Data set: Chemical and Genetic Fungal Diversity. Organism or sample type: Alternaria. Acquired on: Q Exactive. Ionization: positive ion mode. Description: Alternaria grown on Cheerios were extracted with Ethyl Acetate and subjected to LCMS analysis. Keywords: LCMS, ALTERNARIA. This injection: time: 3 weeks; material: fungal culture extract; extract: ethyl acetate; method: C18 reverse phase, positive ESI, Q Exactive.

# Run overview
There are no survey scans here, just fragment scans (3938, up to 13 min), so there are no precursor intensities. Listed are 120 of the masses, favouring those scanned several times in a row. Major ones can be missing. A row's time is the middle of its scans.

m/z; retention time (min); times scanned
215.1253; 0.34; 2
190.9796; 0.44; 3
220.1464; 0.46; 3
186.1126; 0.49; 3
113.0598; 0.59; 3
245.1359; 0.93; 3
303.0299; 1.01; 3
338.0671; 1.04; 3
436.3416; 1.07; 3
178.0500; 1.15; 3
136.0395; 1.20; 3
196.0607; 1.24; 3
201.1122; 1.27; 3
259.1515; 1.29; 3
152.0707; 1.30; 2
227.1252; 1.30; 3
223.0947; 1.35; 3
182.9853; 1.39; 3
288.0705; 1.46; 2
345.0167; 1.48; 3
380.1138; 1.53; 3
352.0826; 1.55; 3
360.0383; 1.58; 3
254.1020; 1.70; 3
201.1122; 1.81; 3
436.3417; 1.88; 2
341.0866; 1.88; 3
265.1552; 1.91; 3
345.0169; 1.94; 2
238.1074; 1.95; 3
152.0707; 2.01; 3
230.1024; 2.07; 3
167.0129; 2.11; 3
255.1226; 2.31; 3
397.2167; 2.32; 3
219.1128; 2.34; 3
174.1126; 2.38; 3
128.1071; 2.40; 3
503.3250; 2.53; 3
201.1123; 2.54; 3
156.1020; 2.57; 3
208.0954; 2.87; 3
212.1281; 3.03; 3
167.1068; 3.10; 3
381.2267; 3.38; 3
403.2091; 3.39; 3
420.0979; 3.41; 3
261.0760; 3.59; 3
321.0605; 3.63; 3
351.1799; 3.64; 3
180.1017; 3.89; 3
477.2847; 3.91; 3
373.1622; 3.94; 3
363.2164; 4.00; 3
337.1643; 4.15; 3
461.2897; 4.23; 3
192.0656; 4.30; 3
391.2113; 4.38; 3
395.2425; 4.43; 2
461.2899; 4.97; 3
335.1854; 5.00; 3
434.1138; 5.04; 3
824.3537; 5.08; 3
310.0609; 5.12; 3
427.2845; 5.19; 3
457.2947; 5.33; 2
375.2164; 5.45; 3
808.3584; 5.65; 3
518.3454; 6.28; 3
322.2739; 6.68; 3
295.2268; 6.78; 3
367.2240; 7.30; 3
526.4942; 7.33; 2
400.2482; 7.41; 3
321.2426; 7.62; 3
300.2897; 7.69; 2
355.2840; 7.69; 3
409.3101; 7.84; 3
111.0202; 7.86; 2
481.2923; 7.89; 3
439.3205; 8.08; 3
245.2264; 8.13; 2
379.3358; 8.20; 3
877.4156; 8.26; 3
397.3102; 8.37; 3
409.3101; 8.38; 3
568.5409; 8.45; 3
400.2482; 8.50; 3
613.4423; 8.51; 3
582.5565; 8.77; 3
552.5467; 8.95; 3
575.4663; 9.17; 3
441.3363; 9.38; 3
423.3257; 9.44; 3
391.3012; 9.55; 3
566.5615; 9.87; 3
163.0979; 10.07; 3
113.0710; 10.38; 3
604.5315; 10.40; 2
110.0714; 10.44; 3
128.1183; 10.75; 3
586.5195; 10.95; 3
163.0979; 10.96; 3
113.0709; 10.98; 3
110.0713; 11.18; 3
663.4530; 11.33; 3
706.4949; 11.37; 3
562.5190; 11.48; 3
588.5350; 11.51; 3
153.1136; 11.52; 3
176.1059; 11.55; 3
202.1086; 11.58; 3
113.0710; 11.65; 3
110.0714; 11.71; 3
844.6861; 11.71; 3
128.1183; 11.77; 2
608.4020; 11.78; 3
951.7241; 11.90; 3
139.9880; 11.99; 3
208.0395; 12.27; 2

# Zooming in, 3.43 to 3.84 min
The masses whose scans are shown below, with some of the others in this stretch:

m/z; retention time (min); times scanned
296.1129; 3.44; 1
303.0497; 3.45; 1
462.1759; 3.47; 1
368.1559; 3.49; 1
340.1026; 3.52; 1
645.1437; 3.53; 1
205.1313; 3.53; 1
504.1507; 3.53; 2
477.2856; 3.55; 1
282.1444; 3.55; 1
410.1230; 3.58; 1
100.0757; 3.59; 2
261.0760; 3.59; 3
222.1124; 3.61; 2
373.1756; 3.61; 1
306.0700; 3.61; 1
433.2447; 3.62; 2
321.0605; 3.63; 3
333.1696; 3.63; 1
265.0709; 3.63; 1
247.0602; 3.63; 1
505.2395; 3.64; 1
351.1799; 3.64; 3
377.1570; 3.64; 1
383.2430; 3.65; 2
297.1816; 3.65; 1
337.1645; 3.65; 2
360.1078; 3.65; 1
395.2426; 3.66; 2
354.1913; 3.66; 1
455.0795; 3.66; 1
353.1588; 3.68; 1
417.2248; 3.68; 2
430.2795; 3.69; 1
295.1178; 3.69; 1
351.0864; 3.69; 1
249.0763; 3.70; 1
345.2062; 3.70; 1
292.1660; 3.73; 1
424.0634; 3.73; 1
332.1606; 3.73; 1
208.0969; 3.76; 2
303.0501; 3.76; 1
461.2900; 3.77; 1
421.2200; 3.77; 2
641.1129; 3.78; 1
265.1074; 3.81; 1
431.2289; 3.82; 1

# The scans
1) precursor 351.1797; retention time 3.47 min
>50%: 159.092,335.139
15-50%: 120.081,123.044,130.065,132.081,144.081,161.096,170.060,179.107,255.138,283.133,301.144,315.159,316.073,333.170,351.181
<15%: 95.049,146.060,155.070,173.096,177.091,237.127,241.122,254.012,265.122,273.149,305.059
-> Neutral losses: H2O to 333.170, 2 H2O to 315.159. Fragments with one fitting formula: 159.092 C10H11N2+, 155.070 C8H11O3+, 144.081 C10H10N+, 132.081 C9H10N+, 130.065 C9H8N+, 123.044 C7H7O2+, 120.081 C8H10N+, 95.049 C6H7O+. No formula scored well. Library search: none.

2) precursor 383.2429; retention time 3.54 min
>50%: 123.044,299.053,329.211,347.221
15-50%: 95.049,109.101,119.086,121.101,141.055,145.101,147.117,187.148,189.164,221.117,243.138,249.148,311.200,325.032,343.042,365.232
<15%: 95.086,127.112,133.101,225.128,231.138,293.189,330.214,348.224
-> Ion C21H35O6+, likely [M+H]+ of C21H34O6; structure open. Class: Prenol lipids.
Fragment ions:
- 365.232 C21H33O5+ loss of H2O
- 347.221 C21H31O4+ loss of 2 H2O
- 329.211 C21H29O3+ loss of 3 H2O
- 311.200 C21H27O2+
- 293.189 C21H25O+
- 249.148 C15H21O3+
- 221.117 C13H17O3+
- 189.164 C14H21+
- 187.148 C14H19+
- 147.117 C11H15+
- 145.101 C11H13+
- 141.055 C7H9O3+
- 133.101 C10H13+
- 127.112 C8H15O+
- 123.044 C7H7O2+
- 119.086 C9H11+
- 109.101 C8H13+
- 95.086 C7H11+
- 95.049 C6H7O+

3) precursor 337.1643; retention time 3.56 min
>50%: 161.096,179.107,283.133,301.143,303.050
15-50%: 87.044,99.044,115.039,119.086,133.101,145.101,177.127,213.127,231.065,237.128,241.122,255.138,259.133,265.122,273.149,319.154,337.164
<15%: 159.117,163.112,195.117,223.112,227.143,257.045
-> Composition C18H25O6+; not identified further.
Fragment ions:
- 337.164 precursor
- 319.154 C18H23O5+ loss of H2O
- 301.143 C18H21O4+ loss of 2 H2O
- 283.133 C18H19O3+ loss of 3 H2O
- 273.149 C17H21O3+ loss of CH2O2 + H2O
- 265.122 C18H17O2+
- 259.133 C16H19O3+ loss of C2H6O3
- 255.138 C17H19O2+
- 241.122 C16H17O2+
- 237.128 C17H17O+
- 227.143 C16H19O+
- 223.112 C16H15O+
- 213.127 C15H17O+
- 195.117 C15H15+
- 179.107 C11H15O2+
- 177.127 C12H17O+
- 163.112 C11H15O+
- 161.096 C11H13O+
- 159.117 C12H15+
- 145.101 C11H13+
- 133.101 C10H13+
- 119.086 C9H11+
- 115.039 C5H7O3+
- 99.044 C5H7O2+
- 87.044 C4H7O2+

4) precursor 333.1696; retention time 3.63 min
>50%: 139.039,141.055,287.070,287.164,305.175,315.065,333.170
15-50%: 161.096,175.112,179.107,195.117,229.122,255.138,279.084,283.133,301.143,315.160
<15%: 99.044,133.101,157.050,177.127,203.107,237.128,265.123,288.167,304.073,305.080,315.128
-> Composition C19H25O5+; not identified further.
Fragment ions:
- 333.170 precursor
- 315.160 C19H23O4+ loss of H2O
- 305.175 C18H25O4+ loss of CO
- 301.143 C18H21O4+ loss of CH4O
- 287.164 C18H23O3+ loss of CH2O2
- 283.133 C18H19O3+
- 265.123 C18H17O2+
- 255.138 C17H19O2+ loss of C2H6O3
- 237.128 C17H17O+
- 229.122 C15H17O2+
- 203.107 C13H15O2+
- 195.117 C15H15+
- 179.107 C11H15O2+
- 177.127 C12H17O+
- 175.112 C12H15O+
- 161.096 C11H13O+
- 157.050 C7H9O4+
- 141.055 C7H9O3+
- 139.039 C7H7O3+
- 133.101 C10H13+
- 99.044 C5H7O2+

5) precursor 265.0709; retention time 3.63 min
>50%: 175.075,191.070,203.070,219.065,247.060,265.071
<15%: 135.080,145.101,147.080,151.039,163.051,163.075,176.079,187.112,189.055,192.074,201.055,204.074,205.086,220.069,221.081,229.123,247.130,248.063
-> Ion C13H13O6+, likely [M+H]+ of C13H12O6; structure open.
Fragment ions:
- 265.071 precursor
- 247.060 C13H11O5+ loss of H2O
- 221.081 C12H13O4+ loss of CO2
- 219.065 C12H11O4+ loss of CH2O2
- 203.070 C12H11O3+ loss of CH2O3
- 191.070 C11H11O3+ loss of C2H2O3
- 175.075 C11H11O2+ loss of C2H2O4
- 163.075 C10H11O2+
- 147.080 C10H11O+
Structure candidates for C13H12O6 [M+H]+, most likely first:
- COc1cc(O)c2c(c1)C1OC(=O)CC1(C)OC2=O: 0.26
- not listed: 0.74

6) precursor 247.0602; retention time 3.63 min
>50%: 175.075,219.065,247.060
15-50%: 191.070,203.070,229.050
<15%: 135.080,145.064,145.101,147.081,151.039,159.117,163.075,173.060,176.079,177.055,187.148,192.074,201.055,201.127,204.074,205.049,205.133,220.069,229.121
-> Elutes with scan 5, and together they fit one molecule, C13H12O6, as [M+H]+ there and [M+H-H2O]+ here. The ion is then C13H11O5+.
Fragment ions:
- 247.060 precursor
- 229.050 C13H9O4+ loss of H2O
- 219.065 C12H11O4+ loss of CO
- 203.070 C12H11O3+ loss of CO2
- 201.055 C12H9O3+ loss of CH2O2
- 191.070 C11H11O3+ loss of C2O2
- 177.055 C10H9O3+ loss of C3H2O2
- 175.075 C11H11O2+ loss of C2O3
- 163.075 C10H11O2+ loss of C3O3
- 151.039 C8H7O3+ loss of C5H4O2

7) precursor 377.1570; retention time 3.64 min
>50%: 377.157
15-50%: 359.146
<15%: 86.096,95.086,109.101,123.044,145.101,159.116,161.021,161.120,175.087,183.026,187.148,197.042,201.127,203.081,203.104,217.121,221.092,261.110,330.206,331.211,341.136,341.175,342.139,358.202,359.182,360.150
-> Ion C18H26NaO7+, likely [M+Na]+ of C18H26O7; structure open.
Fragment ions:
- 377.157 precursor
- 359.146 C18H24NaO6+ loss of H2O
- 203.104 C11H16NaO2+
- 183.026 C6H8NaO5+
- 161.021 C7H6NaO3+
- 109.101 C8H13+

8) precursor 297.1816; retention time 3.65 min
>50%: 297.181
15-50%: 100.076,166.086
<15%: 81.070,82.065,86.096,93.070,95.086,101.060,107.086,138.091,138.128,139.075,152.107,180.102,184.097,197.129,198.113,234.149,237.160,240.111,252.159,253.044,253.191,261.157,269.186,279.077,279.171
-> Formula only (level 4): ion C15H25N2O4+; adduct uncertain.
Fragment ions:
- 297.181 precursor
- 279.171 C15H23N2O3+ loss of H2O
- 269.186 C14H25N2O3+ loss of CO
- 253.191 C14H25N2O2+ loss of CO2
- 252.159 C14H22NO3+ loss of CH3NO
- 240.111 C11H16N2O4+•
- 237.160 C13H21N2O2+ loss of C2H4O2
- 234.149 C14H20NO2+ loss of CH5NO2
- 198.113 C10H16NO3+ loss of C5H9NO
- 197.129 C10H17N2O2+
- 184.097 C9H14NO3+
- 180.102 C10H14NO2+
- 166.086 C9H12NO2+
- 152.107 C9H14NO+
- 139.075 C8H11O2+
- 138.128 C9H16N+
- 138.091 C8H12NO+
- 107.086 C8H11+
- 101.060 C5H9O2+
- 100.076 C5H10NO+
- 95.086 C7H11+
- 93.070 C7H9+
- 86.096 C5H12N+
- 82.065 C5H8N+
- 81.070 C6H9+

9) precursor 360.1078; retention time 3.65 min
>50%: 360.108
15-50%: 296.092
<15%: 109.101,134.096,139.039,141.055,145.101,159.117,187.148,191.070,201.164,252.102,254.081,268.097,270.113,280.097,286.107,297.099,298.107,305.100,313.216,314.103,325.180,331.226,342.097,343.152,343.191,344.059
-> Composition C18H18NO7+; not identified further.
Fragment ions:
- 360.108 precursor
- 342.097 C18H16NO6+ loss of H2O
- 314.103 C17H16NO5+ loss of CH2O2
- 298.107 C17H16NO4+ loss of CH2O3
- 297.099 C17H15NO4+•
- 296.092 C17H14NO4+ loss of CH2O2 + H2O
- 286.107 C16H16NO4+ loss of C2H2O3
- 280.097 C17H14NO3+ loss of CH4O4
- 270.113 C16H16NO3+ loss of C2H2O4
- 268.097 C16H14NO3+ loss of C2H4O4
- 254.081 C15H12NO3+
- 252.102 C16H14NO2+
- 191.070 C11H11O3+
- 159.117 C12H15+
- 145.101 C11H13+
- 141.055 C7H9O3+
- 139.039 C7H7O3+
- 134.096 C9H12N+
- 109.101 C8H13+

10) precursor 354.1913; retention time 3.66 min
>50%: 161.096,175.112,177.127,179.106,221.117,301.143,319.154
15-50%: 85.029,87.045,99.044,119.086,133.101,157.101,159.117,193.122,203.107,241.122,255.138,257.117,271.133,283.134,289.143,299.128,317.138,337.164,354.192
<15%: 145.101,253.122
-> Ion C18H28NO6+, likely [M+NH4]+ of C18H24O6; structure open.
Fragment ions:
- 354.192 precursor
- 337.164 C18H25O6+ loss of NH3
- 319.154 C18H23O5+ loss of H2O + NH3
- 301.143 C18H21O4+ loss of 2 H2O + NH3
- 289.143 C17H21O4+
- 283.134 C18H19O3+
- 271.133 C17H19O3+
- 257.117 C16H17O3+
- 255.138 C17H19O2+
- 253.122 C17H17O2+
- 241.122 C16H17O2+
- 221.117 C13H17O3+
- 203.107 C13H15O2+
- 193.122 C12H17O2+
- 179.106 C11H15O2+
- 177.127 C12H17O+
- 175.112 C12H15O+
- 161.096 C11H13O+
- 159.117 C12H15+
- 157.101 C12H13+
- 145.101 C11H13+
- 133.101 C10H13+
- 119.086 C9H11+
- 99.044 C5H7O2+

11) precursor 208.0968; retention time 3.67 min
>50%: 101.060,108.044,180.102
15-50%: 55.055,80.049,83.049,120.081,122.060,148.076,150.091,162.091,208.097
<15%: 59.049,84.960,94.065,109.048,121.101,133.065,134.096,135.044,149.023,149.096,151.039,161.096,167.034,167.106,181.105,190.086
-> Composition C11H14NO3+; not identified further.
Fragment ions:
- 208.097 precursor
- 190.086 C11H12NO2+ loss of H2O
- 180.102 C10H14NO2+ loss of CO
- 162.091 C10H12NO+ loss of CH2O2
- 150.091 C9H12NO+ loss of C2H2O2
- 149.023 C8H5O3+ loss of C3H9N
- 148.076 C9H10NO+ loss of C2H4O2
- 135.044 C8H7O2+ loss of C3H7NO
- 134.096 C9H12N+ loss of C2H2O3
- 122.060 C7H8NO+ loss of C4H6O2
- 120.081 C8H10N+ loss of C3H4O3
- 108.044 C6H6NO+
- 101.060 C5H9O2+
- 94.065 C6H8N+
- 83.049 C5H7O+
- 80.049 C5H6N+
- 59.049 C3H7O+
- 55.055 C4H7+

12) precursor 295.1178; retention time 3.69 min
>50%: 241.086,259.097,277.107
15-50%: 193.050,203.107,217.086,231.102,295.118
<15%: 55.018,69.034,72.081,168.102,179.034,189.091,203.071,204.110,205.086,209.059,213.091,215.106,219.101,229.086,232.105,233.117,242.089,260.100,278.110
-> Composition C15H19O6+; not identified further.
Fragment ions:
- 295.118 precursor
- 277.107 C15H17O5+ loss of H2O
- 259.097 C15H15O4+ loss of 2 H2O
- 241.086 C15H13O3+ loss of 3 H2O
- 231.102 C14H15O3+ loss of CH2O2 + H2O
- 229.086 C14H13O3+
- 217.086 C13H13O3+ loss of C2H6O3
- 215.106 C14H15O2+ loss of CH4O4
- 213.091 C14H13O2+
- 205.086 C12H13O3+ loss of C3H6O3
- 203.107 C13H15O2+ loss of C2H4O4
- 193.050 C10H9O4+
- 189.091 C12H13O2+
- 69.034 C4H5O+
- 55.018 C3H3O+

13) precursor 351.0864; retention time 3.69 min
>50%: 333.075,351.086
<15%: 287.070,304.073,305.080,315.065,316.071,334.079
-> Ion C20H15O6+, likely [M+H]+ of C20H14O6; structure open.
Fragment ions:
- 351.086 precursor
- 333.075 C20H13O5+ loss of H2O
- 315.065 C20H11O4+ loss of 2 H2O
- 305.080 C19H13O4+ loss of CH2O2
- 304.073 C19H12O4+•
- 287.070 C19H11O3+ loss of CH2O2 + H2O
Structure candidates for C20H14O6 [M+H]+, most likely first:
- 4,7,8,9,10-pentahydroxy-8,9-dihydro-7H-perylen-3-one, O=C1C=Cc2c3ccc(O)c4c3c(c3ccc(O)c1c23)C(O)C(O)C4O: 0.23
- Stemphyltoxin II, O=C1CCC2(O)c3c(ccc(O)c31)-c1ccc(O)c3c1C2C1OC1C3=O: 0.20
- Alteichin, O=C1CC(O)C2c3c(ccc(O)c31)-c1ccc(O)c3c1C2(O)C=CC3=O: 0.16
- not listed: 0.41

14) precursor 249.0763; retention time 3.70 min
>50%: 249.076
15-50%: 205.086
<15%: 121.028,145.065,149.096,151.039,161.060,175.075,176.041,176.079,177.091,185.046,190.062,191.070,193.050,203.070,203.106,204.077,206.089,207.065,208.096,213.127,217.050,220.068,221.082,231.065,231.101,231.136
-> Ion C13H13O5+, likely [M+H]+ of C13H12O5; structure open.
Fragment ions:
- 249.076 precursor
- 231.065 C13H11O4+ loss of H2O
- 217.050 C12H9O4+ loss of CH4O
- 207.065 C11H11O4+ loss of C2H2O
- 205.086 C12H13O3+ loss of CO2
- 193.050 C10H9O4+ loss of C3H4O
- 190.062 C11H10O3+•
- 177.091 C11H13O2+ loss of C2O3
- 161.060 C10H9O2+ loss of C3H4O3
- 151.039 C8H7O3+ loss of C5H6O2
- 121.028 C7H5O2+

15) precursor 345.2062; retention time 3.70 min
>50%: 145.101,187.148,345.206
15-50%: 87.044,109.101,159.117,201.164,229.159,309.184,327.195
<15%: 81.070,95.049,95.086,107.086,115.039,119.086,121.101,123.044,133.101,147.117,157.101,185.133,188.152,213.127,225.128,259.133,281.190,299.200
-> Composition C21H29O4+; not identified further.
Fragment ions:
- 345.206 precursor
- 327.195 C21H27O3+ loss of H2O
- 309.184 C21H25O2+ loss of 2 H2O
- 299.200 C20H27O2+ loss of CH2O2
- 281.190 C20H25O+ loss of CH2O2 + H2O
- 259.133 C16H19O3+ loss of C5H10O
- 229.159 C16H21O+
- 225.128 C16H17O+
- 213.127 C15H17O+
- 201.164 C15H21+
- 187.148 C14H19+
- 185.133 C14H17+
- 159.117 C12H15+
- 157.101 C12H13+
- 147.117 C11H15+
- 145.101 C11H13+
- 133.101 C10H13+
- 123.044 C7H7O2+
- 119.086 C9H11+
- 115.039 C5H7O3+
- 109.101 C8H13+
- 107.086 C8H11+
- 95.086 C7H11+
- 95.049 C6H7O+
- 87.044 C4H7O2+
- 81.070 C6H9+

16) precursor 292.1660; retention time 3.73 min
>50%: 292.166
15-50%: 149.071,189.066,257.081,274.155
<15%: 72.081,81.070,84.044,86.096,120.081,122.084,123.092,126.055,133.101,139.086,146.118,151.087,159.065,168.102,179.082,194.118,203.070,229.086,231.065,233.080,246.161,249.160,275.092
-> Best formula C15H21N3O3 as [M+H]+; not identified further.
Fragment ions:
- 292.166 precursor
- 274.155 C15H20N3O2+ loss of H2O
- 249.160 C14H21N2O2+ loss of HNCO
- 246.161 C14H20N3O+ loss of CH2O2
- 203.070 C12H11O3+ loss of C3H11N3
- 194.118 C11H16NO2+ loss of C4H6N2O
- 189.066 C10H9N2O2+
- 179.082 C9H11N2O2+
- 168.102 C9H14NO2+
- 151.087 C8H11N2O+
- 149.071 C8H9N2O+
- 146.118 C7H16NO2+
- 139.086 C7H11N2O+
- 133.101 C10H13+
- 126.055 C6H8NO2+
- 123.092 C7H11N2+
- 122.084 C7H10N2+•
- 120.081 C8H10N+
- 86.096 C5H12N+
- 84.044 C4H6NO+
- 81.070 C6H9+
- 72.081 C4H10N+

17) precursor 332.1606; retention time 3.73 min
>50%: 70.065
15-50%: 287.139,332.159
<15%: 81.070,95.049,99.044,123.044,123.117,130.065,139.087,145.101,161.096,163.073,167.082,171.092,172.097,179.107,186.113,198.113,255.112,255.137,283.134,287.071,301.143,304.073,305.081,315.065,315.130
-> Ion C17H22N3O4+, likely [M+H]+ of C17H21N3O4; structure open.
Fragment ions:
- 332.159 precursor
- 287.139 C16H19N2O3+ loss of CH3NO
- 186.113 C9H16NO3+
- 172.097 C8H14NO3+
- 171.092 C11H11N2+
- 167.082 C8H11N2O2+
- 161.096 C11H13O+
- 145.101 C11H13+
- 139.087 C7H11N2O+
- 70.065 C4H8N+
Structure candidates for C17H21N3O4 [M+H]+, most likely first:
- C=C(NC(=O)C1CCCN1)C(=O)NC(Cc1ccccc1)C(=O)O (in silico): 0.11
- not listed: 0.89

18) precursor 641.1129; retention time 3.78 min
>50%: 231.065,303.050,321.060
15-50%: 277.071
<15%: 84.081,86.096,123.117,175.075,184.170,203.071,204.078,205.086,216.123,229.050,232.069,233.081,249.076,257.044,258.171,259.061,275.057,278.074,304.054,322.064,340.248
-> Composition C30H25O16+; not identified further.
Fragment ions:
- 321.060 C15H13O8+
- 303.050 C15H11O7+
- 277.071 C14H13O6+
- 259.061 C14H11O5+
- 257.044 C14H9O5+
- 233.081 C13H13O4+
- 231.065 C13H11O4+
- 203.071 C12H11O3+

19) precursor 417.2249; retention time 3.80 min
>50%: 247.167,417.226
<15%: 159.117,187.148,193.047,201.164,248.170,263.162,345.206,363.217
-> Ion C22H34NaO6+, likely [M+Na]+ of C22H34O6; structure open. Class: Prenol lipids.
Fragment ions:
- 417.226 precursor
- 345.206 C21H29O4+
- 263.162 C14H24NaO3+
- 247.167 C14H24NaO2+
- 193.047 C8H10NaO4+
Structure candidates for C22H34O6 [M+Na]+, most likely first:
- Guignardone W, COC1CC(O)C2=C(CC3C(C(C)=CCC(O)C(C)(C)O)CCC3(C)O2)C1=O: 0.44
- not listed: 0.56

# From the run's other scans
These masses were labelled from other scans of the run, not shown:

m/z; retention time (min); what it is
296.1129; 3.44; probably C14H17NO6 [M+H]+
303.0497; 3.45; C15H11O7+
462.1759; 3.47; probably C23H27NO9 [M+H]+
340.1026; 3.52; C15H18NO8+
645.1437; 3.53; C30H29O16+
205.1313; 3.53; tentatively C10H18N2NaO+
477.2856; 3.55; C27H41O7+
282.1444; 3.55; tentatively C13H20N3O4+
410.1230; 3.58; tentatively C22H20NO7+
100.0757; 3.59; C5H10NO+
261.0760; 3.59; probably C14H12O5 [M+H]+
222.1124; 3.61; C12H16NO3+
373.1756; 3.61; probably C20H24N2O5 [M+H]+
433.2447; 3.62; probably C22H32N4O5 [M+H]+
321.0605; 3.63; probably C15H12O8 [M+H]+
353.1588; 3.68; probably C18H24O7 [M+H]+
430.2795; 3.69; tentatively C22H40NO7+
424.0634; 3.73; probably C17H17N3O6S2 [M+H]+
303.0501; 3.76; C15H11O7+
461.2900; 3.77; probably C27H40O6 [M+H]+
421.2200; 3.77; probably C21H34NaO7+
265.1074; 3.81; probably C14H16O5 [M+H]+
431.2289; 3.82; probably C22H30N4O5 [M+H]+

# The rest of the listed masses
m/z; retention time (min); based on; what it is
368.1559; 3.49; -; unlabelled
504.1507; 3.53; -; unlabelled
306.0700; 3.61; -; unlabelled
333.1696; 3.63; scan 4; C19H25O5+
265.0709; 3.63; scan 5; probably C13H12O6 [M+H]+
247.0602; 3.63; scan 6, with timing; probably [M+H-H2O]+ of the molecule that gives 265.0709 (C13H12O6)
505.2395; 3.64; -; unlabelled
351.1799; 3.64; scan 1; unlabelled
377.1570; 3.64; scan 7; probably C18H26O7 [M+Na]+
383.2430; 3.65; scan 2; probably C21H34O6 [M+H]+
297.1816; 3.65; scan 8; C15H25N2O4+
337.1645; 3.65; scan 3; C18H25O6+
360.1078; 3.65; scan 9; C18H18NO7+
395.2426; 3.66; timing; probably [M+H]+ of the molecule that gives 417.2248 (C22H34O6)
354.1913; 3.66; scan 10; probably C18H24O6 [M+NH4]+
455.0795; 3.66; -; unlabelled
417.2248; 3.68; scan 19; probably C22H34O6 [M+Na]+
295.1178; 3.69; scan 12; C15H19O6+
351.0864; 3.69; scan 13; probably C20H14O6 [M+H]+
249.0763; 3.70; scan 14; probably C13H12O5 [M+H]+
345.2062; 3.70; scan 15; C21H29O4+
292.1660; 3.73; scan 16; probably C15H21N3O3 [M+H]+
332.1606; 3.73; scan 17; probably C17H21N3O4 [M+H]+
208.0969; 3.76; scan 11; C11H14NO3+
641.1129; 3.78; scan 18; C30H25O16+

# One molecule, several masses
- At 3.63 min, 2 masses probably come from one molecule, C13H12O6: 265.0709 [M+H]+ and 247.0602 [M+H-H2O]+.
- At 3.68 min, 2 masses probably come from one molecule, C22H34O6: 417.2248 [M+Na]+ and 395.2426 [M+H]+.